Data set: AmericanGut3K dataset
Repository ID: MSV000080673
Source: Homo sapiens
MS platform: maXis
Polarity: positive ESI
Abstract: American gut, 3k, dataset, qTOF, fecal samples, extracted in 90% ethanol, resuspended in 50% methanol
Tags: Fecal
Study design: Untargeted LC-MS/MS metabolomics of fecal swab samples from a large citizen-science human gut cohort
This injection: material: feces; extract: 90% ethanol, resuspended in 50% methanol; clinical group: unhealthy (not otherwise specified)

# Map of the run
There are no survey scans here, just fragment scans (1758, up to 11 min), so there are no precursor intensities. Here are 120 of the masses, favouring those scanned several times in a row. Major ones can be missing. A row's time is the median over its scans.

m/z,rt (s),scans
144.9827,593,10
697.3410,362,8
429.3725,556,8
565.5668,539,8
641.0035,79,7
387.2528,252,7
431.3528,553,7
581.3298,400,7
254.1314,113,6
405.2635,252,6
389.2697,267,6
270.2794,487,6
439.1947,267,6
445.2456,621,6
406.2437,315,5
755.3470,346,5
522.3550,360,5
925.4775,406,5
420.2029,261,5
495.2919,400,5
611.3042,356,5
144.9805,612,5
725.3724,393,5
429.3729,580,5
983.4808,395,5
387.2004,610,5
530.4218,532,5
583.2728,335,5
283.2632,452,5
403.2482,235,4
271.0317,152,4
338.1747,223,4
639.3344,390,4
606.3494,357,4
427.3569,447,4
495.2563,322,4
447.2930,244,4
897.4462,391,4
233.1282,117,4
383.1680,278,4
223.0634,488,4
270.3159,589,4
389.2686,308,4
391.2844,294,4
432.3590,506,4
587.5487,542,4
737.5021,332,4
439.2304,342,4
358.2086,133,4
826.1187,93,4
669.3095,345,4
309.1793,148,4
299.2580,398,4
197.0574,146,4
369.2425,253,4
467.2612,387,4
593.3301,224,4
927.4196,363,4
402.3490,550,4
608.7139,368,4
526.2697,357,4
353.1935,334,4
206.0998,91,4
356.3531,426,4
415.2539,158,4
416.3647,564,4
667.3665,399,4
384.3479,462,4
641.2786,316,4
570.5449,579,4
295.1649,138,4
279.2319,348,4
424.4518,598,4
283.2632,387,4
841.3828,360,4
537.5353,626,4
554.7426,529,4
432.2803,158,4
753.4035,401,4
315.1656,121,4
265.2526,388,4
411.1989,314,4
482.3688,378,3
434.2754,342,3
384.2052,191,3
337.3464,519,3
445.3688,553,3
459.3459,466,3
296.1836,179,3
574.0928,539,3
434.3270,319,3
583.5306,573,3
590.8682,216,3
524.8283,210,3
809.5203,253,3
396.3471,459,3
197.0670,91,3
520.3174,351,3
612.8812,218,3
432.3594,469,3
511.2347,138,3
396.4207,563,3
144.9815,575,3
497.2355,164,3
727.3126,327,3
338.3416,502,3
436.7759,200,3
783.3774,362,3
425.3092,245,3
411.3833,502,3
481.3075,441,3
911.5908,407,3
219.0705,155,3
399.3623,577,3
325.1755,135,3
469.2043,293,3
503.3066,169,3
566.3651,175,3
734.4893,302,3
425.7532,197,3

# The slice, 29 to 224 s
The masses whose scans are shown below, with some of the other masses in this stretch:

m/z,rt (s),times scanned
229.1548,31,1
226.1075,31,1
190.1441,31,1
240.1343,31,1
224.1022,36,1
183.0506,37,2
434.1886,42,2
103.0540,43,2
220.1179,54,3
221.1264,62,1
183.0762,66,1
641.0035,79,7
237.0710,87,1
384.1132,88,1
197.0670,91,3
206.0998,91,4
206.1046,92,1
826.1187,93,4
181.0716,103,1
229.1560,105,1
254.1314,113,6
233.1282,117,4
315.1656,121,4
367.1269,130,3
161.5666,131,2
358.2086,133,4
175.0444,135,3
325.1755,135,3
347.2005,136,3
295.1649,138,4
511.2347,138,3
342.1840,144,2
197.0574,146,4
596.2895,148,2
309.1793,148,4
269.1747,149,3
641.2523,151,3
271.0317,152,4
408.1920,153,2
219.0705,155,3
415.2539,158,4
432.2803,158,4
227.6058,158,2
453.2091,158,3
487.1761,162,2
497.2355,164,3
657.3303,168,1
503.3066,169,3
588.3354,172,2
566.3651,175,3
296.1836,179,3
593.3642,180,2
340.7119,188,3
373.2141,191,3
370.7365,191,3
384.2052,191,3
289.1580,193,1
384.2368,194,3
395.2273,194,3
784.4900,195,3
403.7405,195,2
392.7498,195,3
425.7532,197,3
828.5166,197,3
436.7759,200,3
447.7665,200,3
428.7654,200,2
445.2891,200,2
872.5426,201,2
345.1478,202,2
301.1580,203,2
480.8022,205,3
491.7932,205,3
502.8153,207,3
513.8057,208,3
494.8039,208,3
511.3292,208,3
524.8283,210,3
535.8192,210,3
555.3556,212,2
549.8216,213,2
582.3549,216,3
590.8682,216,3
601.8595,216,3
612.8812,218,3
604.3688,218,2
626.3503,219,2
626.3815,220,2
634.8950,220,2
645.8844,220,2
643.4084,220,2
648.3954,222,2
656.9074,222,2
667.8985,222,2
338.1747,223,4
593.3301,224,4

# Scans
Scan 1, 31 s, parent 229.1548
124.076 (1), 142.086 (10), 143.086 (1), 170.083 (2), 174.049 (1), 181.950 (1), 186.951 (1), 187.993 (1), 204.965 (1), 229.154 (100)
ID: Tentatively Tmap, CC(C(=O)N1CCCC1C(=O)[O-])[N+](C)(C)C (C11H20N2O3, [M+H]+). This scan alone may not settle the call.
Peak formulas, by exact mass:
229.154 C11H21N2O3+ (precursor)
142.086 C7H12NO2+ (C4H9NO lost)
124.076 C7H10NO+
Candidates for C11H20N2O3 [M+H]+, with the chance of each:
Tmap, CC(C(=O)N1CCCC1C(=O)[O-])[N+](C)(C)C: 67%
something else: 33%

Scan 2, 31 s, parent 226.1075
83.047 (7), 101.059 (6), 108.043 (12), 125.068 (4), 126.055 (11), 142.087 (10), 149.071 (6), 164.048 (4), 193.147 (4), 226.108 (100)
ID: Best ion formula, uncertain: C11H16NO4+.

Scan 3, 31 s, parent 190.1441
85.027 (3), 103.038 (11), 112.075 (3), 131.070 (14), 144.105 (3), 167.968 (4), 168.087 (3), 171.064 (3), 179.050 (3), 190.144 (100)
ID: Likely formula C9H19NO3 ([M+H]+, ion C9H20NO3+).
Peak formulas, by exact mass:
190.144 C9H20NO3+ (precursor)
131.070 C6H11O3+ (C3H9N lost)
112.075 C6H10NO+
103.038 C4H7O3+ (C5H13N lost)
85.027 C4H5O2+
Candidates for C9H16O3 [M+NH4]+, with the chance of each:
Isoamyl acetoacetate, CC(=O)CC(=O)OCCC(C)C: 13%
something else: 87%

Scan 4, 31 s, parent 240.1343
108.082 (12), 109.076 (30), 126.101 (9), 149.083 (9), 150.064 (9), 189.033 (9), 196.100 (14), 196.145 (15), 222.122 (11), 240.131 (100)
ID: Losses from the precursor: CO2 to 196.145. By mass alone: 109.076 C6H9N2+.

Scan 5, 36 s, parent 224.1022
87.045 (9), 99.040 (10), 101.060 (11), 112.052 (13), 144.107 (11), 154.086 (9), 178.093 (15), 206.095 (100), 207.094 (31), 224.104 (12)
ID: Ion formula C10H14N3O3+; adduct and structure open. This scan alone may not settle the call.

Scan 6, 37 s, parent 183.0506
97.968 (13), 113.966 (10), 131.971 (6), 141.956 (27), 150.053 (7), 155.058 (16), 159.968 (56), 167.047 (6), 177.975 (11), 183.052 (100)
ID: Likely inorganic or metal-containing ion.

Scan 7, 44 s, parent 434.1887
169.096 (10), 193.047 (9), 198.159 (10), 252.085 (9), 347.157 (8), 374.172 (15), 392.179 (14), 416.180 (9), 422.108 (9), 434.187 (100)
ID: Best ion formula, uncertain: C25H28N3O2S+. This scan alone may not settle the call.

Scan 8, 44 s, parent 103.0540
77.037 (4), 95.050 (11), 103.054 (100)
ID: Ion formula C8H7+; adduct and structure open.

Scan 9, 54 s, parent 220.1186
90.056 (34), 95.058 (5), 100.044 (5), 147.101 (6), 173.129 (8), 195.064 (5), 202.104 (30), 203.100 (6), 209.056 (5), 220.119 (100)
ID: Not annotated.

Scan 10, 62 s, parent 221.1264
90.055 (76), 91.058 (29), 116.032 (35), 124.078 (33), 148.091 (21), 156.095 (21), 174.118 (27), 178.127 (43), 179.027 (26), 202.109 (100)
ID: Best ion formula, uncertain: C10H18N2NaO2+. Another ion of the same compound would help confirm this.

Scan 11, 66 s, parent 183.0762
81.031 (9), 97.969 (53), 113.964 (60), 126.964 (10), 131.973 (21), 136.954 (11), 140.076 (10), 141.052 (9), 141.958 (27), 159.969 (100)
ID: Likely inorganic or metal-containing ion.

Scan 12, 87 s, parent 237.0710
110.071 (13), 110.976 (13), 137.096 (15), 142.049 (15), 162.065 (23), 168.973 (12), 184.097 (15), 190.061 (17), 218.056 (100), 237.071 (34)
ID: By mass alone: 110.071 C5H8N3+.

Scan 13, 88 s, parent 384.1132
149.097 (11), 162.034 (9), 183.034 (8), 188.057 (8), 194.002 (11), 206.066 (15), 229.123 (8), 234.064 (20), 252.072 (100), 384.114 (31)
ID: Likely S-N6-succinyladenosine, O=C(O)CC(Nc1ncnc2c1ncn2C1OC(CO)C(O)C1O)C(=O)O (C14H17N5O8, [M+H]+). Class: Purine nucleosides.
Peak formulas, by exact mass:
384.114 C14H18N5O8+ (precursor)
252.072 C9H10N5O4+ (piece *n1cnc2c(NC(CC(=O)O)C(=O)O)ncnc21)
234.064 C11H10N2O4+•
188.057 C8H6N5O+
Candidates for C14H17N5O8 [M+H]+, with the chance of each:
S-N6-succinyladenosine, O=C(O)CC(Nc1ncnc2c1ncn2C1OC(CO)C(O)C1O)C(=O)O: 75%
something else: 25%

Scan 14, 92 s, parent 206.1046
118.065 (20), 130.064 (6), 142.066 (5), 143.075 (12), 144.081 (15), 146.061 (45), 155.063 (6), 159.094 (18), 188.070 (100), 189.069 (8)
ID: By mass alone: 144.081 C10H10N+, 130.064 C9H8N+.

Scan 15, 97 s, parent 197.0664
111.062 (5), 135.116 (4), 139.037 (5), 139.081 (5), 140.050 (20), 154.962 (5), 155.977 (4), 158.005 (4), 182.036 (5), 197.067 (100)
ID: Ion formula C7H9N4O3+; adduct and structure open. This scan alone may not settle the call.

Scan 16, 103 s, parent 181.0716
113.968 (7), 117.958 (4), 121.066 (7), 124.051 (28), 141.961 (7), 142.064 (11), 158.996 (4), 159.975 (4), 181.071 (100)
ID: Tentatively Theophylline, Cn1c(=O)c2[nH]cnc2n(C)c1=O (C7H8N4O2, [M+H]+).

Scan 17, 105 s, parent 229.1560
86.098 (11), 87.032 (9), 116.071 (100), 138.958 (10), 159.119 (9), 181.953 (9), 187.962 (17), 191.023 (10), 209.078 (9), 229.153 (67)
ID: Likely formula C11H20N2O3 ([M+H]+, ion C11H21N2O3+). This scan alone may not settle the call.
Peak formulas, by exact mass:
229.153 C11H21N2O3+ (precursor)
116.071 C5H10NO2+
Candidates for C11H20N2O3 [M+H]+, with the chance of each:
H-Ile-Pro-OH, CCC(C)C(N)C(=O)N1CCCC1C(=O)O: 9%
Leucylproline, CC(C)CC(N)C(=O)N1CCCC1C(=O)O: 7%
something else: 84%

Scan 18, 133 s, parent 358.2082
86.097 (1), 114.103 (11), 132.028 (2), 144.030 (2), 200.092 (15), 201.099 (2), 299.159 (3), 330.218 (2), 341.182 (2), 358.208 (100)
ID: C15H27N5O5, [M+H]+: 3-[[(2S)-1-(4-carbamimidamidobutylamino)-4-methyl-1-oxopentan-2-yl]carbamoyl]oxirane-2-carboxylic acid or an isomer (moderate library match). OC(=O)C1OC1C(O)=NC(CC(C)C)C(O)=NCCCCNC(=N)N.
Peak formulas, by exact mass:
358.208 C15H28N5O5+ (precursor)
341.182 C15H25N4O5+ (NH3 lost)
299.159 C14H23N2O5+ (CH5N3 lost)
200.092 C9H14NO4+
132.028 C4H6NO4+
114.103 C5H12N3+
86.097 C5H12N+

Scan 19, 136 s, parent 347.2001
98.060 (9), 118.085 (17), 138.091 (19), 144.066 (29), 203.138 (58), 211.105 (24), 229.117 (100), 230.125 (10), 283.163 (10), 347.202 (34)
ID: By mass alone: 144.066 C6H10NO3+, 118.085 C5H12NO2+. Formula candidates: C16H31N2O4S+, score 0.25.

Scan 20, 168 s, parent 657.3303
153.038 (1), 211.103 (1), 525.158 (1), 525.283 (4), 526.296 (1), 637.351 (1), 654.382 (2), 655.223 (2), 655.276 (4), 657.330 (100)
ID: Best ion formula, uncertain: C27H54NaO16+. Another ion of the same compound would help confirm this.

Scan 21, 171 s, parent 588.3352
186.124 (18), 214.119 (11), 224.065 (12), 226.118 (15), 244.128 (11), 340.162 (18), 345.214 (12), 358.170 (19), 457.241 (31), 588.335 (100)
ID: Unassigned.

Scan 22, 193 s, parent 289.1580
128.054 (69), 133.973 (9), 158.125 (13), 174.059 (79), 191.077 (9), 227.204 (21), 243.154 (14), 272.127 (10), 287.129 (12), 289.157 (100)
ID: Unassigned.

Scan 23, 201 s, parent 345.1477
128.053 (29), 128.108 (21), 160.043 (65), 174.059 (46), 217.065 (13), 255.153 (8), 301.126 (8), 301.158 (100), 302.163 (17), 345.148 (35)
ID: Losses from the precursor: CO2 to 301.158. Formula candidates: C15H25N2O5S+, score 0.56. Top candidate: [M+H]+ of C15H24N2O5S. Under C15H25N2O5S+: fragment formulas: 301.158 C14H25N2O3S+, 255.153 C13H23N2OS+, 217.065 C8H13N2O3S+, 174.059 C7H12NO2S+, 160.043 C6H10NO2S+, 128.053 C6H10NS+.

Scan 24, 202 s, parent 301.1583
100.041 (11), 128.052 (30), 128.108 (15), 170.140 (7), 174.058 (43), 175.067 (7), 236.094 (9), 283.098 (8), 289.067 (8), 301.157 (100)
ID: Best ion formula, uncertain: C14H25N2O3S+.

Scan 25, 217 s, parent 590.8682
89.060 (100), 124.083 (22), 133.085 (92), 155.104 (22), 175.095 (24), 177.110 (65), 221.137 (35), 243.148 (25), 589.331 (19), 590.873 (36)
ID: By mass alone: 89.060 C4H9O2+. Commonly read as 89.060 (polyethylene glycol unit), though other structures fit.

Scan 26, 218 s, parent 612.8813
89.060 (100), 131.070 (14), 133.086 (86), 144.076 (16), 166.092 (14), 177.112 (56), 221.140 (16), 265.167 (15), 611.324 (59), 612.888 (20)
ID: By mass alone: 144.076 C5H10N3O2+, 133.086 C6H13O3+, 131.070 C6H11O3+, 89.060 C4H9O2+. Commonly read as 133.086 (polyethylene glycol unit), 89.060 (polyethylene glycol unit), though other structures fit.

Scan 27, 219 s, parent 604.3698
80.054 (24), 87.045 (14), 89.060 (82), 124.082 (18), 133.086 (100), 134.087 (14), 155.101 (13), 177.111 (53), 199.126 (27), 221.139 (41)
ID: Best ion formula, uncertain: C30H54NO11+. This scan alone may not settle the call.
Peak formulas, by exact mass:
221.139 C10H21O5+
177.111 C8H17O4+
133.086 C6H13O3+
89.060 C4H9O2+

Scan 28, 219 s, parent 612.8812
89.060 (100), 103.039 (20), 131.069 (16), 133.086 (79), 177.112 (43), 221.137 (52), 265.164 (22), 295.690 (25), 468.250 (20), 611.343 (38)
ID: By mass alone: 103.039 C4H7O3+, 89.060 C4H9O2+. Commonly read as 89.060 (polyethylene glycol unit), though other structures fit.

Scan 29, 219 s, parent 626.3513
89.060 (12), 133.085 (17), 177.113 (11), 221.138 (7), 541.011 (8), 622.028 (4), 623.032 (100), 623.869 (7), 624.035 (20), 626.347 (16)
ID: Best ion formula, uncertain: C30H53NNaO11+. Another ion of the same compound would help confirm this. Much of the strong signal is not assigned to this ion.

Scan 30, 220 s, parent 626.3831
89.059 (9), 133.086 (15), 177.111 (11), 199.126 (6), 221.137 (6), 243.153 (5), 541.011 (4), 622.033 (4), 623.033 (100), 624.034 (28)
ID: By mass alone: 133.086 C6H13O3+, 89.059 C4H9O2+.

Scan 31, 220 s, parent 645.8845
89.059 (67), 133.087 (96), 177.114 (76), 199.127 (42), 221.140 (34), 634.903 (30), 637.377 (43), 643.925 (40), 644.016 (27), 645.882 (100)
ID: By mass alone: 133.087 C6H13O3+, 89.059 C4H9O2+. Commonly read as 133.087 (polyethylene glycol unit), 89.059 (polyethylene glycol unit), though other structures fit.

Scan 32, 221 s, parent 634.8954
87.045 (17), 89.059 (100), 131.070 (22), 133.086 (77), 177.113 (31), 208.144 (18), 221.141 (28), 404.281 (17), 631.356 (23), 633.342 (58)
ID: By mass alone: 89.059 C4H9O2+, 87.045 C4H7O2+. Commonly read as 89.059 (polyethylene glycol unit), though other structures fit.

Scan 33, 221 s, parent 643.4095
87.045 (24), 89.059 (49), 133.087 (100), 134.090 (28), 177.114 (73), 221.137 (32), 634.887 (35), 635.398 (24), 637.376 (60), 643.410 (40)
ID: By mass alone: 133.087 C6H13O3+, 89.059 C4H9O2+. Commonly read as 133.087 (polyethylene glycol unit), 89.059 (polyethylene glycol unit), though other structures fit.

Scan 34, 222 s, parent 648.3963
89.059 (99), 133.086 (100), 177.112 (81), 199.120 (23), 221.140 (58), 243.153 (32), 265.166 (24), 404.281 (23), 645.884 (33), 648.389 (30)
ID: Best ion formula, uncertain: C32H58NO12+. This scan alone may not settle the call.
Peak formulas, by exact mass:
265.166 C15H23NO3+•
221.140 C13H19NO2+•
177.112 C8H17O4+
133.086 C6H13O3+
89.059 C4H9O2+

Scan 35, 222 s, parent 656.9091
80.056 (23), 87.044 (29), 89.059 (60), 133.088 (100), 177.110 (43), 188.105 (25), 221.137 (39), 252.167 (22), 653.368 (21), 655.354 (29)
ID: By mass alone: 89.059 C4H9O2+, 87.044 C4H7O2+. Commonly read as 89.059 (polyethylene glycol unit), though other structures fit.

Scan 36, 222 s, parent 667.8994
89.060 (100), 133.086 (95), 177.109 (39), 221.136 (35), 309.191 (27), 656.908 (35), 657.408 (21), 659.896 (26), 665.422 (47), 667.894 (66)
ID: By mass alone: 133.086 C6H13O3+, 89.060 C4H9O2+. Commonly read as 133.086 (polyethylene glycol unit), 89.060 (polyethylene glycol unit), though other structures fit.

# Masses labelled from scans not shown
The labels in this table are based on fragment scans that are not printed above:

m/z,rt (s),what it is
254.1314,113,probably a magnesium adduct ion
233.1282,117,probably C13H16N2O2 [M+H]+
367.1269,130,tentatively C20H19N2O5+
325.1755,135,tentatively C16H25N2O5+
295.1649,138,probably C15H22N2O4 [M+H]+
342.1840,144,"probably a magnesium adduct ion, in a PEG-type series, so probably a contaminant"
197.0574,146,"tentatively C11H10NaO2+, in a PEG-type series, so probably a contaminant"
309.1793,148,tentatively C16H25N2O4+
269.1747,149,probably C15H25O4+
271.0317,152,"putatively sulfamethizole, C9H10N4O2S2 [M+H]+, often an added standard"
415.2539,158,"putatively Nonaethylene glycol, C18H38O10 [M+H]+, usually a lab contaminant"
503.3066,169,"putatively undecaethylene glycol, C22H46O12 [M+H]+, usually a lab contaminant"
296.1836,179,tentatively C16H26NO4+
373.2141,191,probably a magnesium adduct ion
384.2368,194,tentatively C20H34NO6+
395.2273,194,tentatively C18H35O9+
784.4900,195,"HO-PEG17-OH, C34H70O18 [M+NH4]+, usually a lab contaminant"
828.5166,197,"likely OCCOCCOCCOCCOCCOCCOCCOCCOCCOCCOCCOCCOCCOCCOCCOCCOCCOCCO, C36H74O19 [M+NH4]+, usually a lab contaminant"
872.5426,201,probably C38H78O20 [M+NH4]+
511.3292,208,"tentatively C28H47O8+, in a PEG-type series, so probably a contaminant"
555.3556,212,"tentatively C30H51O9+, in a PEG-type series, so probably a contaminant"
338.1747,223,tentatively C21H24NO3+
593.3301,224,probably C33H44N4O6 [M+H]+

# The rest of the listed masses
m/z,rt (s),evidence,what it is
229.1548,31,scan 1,"tentatively Tmap, C11H20N2O3 [M+H]+"
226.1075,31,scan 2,tentatively C11H16NO4+
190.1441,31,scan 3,probably C9H19NO3 [M+H]+
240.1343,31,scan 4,no label
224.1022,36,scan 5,probably C10H14N3O3+
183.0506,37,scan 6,probably an inorganic or metal-containing ion
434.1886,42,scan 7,tentatively C25H28N3O2S+
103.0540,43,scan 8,probably C8H7+
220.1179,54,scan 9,no label
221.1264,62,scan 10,tentatively C10H18N2NaO2+
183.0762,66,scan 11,probably an inorganic or metal-containing ion
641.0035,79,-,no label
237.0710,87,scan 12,no label
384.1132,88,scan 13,"likely S-N6-succinyladenosine, C14H17N5O8 [M+H]+"
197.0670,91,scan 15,probably C7H9N4O3+
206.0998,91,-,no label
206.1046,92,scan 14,no label
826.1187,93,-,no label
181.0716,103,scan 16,"tentatively Theophylline, C7H8N4O2 [M+H]+"
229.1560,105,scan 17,probably C11H20N2O3 [M+H]+
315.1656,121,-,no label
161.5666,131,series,"likely a PEG-type polymer or detergent, in a series with steps of C2H4O"
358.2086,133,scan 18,"tentatively 3-[[(2S)-1-(4-carbamimidamidobutylamino)-4-methyl-1-oxopentan-2-yl]carbamoyl]oxirane-2-carboxylic acid or an isomer, C15H27N5O5 [M+H]+, usually a lab contaminant"
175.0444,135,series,"likely a PEG-type polymer or detergent, in a series with steps of C2H4O"
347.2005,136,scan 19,no label
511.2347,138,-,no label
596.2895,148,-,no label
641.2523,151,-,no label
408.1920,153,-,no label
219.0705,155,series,"likely a PEG-type polymer or detergent, in a series with steps of C2H4O"
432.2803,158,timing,"probably [M+NH4]+ of the molecule that gives 415.2539 (putatively Nonaethylene glycol), usually a lab contaminant"
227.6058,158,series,"likely a PEG-type polymer or detergent, in a series with steps of C2H4O"
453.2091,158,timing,"probably [M+K]+ of the molecule that gives 415.2539 (putatively Nonaethylene glycol), usually a lab contaminant"
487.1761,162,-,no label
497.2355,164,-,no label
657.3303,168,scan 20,tentatively C27H54NaO16+
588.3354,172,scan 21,no label
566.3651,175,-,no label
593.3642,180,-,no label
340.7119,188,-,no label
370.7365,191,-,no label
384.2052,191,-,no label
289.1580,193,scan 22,no label
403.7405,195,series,"likely a PEG-type polymer or detergent, in a series with steps of C2H4O"
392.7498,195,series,"likely a PEG-type polymer or detergent, in a series with steps of C2H4O"
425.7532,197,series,"likely a PEG-type polymer or detergent, in a series with steps of C2H4O"
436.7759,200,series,"likely a PEG-type polymer or detergent, in a series with steps of C2H4O"
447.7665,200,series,"likely a PEG-type polymer or detergent, in a series with steps of C2H4O"
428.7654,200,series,"likely a PEG-type polymer or detergent, in a series with steps of C2H4O"
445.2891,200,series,"likely a PEG-type polymer or detergent, in a series with steps of C2H4O"
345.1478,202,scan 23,no label
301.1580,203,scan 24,tentatively C14H25N2O3S+
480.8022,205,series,"likely a PEG-type polymer or detergent, in a series with steps of C2H4O"
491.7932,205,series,"likely a PEG-type polymer or detergent, in a series with steps of C2H4O"
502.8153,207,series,"likely a PEG-type polymer or detergent, in a series with steps of C2H4O"
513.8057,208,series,"likely a PEG-type polymer or detergent, in a series with steps of C2H4O"
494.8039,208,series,"likely a PEG-type polymer or detergent, in a series with steps of C2H4O"
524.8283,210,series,"likely a PEG-type polymer or detergent, in a series with steps of C2H4O"
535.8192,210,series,"likely a PEG-type polymer or detergent, in a series with steps of C2H4O"
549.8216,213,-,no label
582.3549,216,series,"likely a PEG-type polymer or detergent, in a series with steps of C2H4O"
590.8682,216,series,"likely a PEG-type polymer or detergent, in a series with steps of C2H4O"
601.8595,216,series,"likely a PEG-type polymer or detergent, in a series with steps of C2H4O"
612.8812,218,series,"likely a PEG-type polymer or detergent, in a series with steps of C2H4O"
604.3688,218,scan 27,"tentatively C30H54NO11+, in a PEG-type series, so probably a contaminant"
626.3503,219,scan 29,tentatively C30H53NNaO11+ (the spectrum may be mixed)
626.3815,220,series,"likely a PEG-type polymer or detergent, in a series with steps of C2H4O"
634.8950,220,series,"likely a PEG-type polymer or detergent, in a series with steps of C2H4O"
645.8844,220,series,"likely a PEG-type polymer or detergent, in a series with steps of C2H4O"
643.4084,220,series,"likely a PEG-type polymer or detergent, in a series with steps of C2H4O"
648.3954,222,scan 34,"tentatively C32H58NO12+, in a PEG-type series, so probably a contaminant"
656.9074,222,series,"likely a PEG-type polymer or detergent, in a series with steps of C2H4O"
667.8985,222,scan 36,no label

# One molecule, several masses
- At 158 s, 3 masses probably come from one molecule, putatively Nonaethylene glycol (C18H38O10), usually a lab contaminant: 415.2539 [M+H]+, 432.2803 [M+NH4]+ and 453.2091 [M+K]+.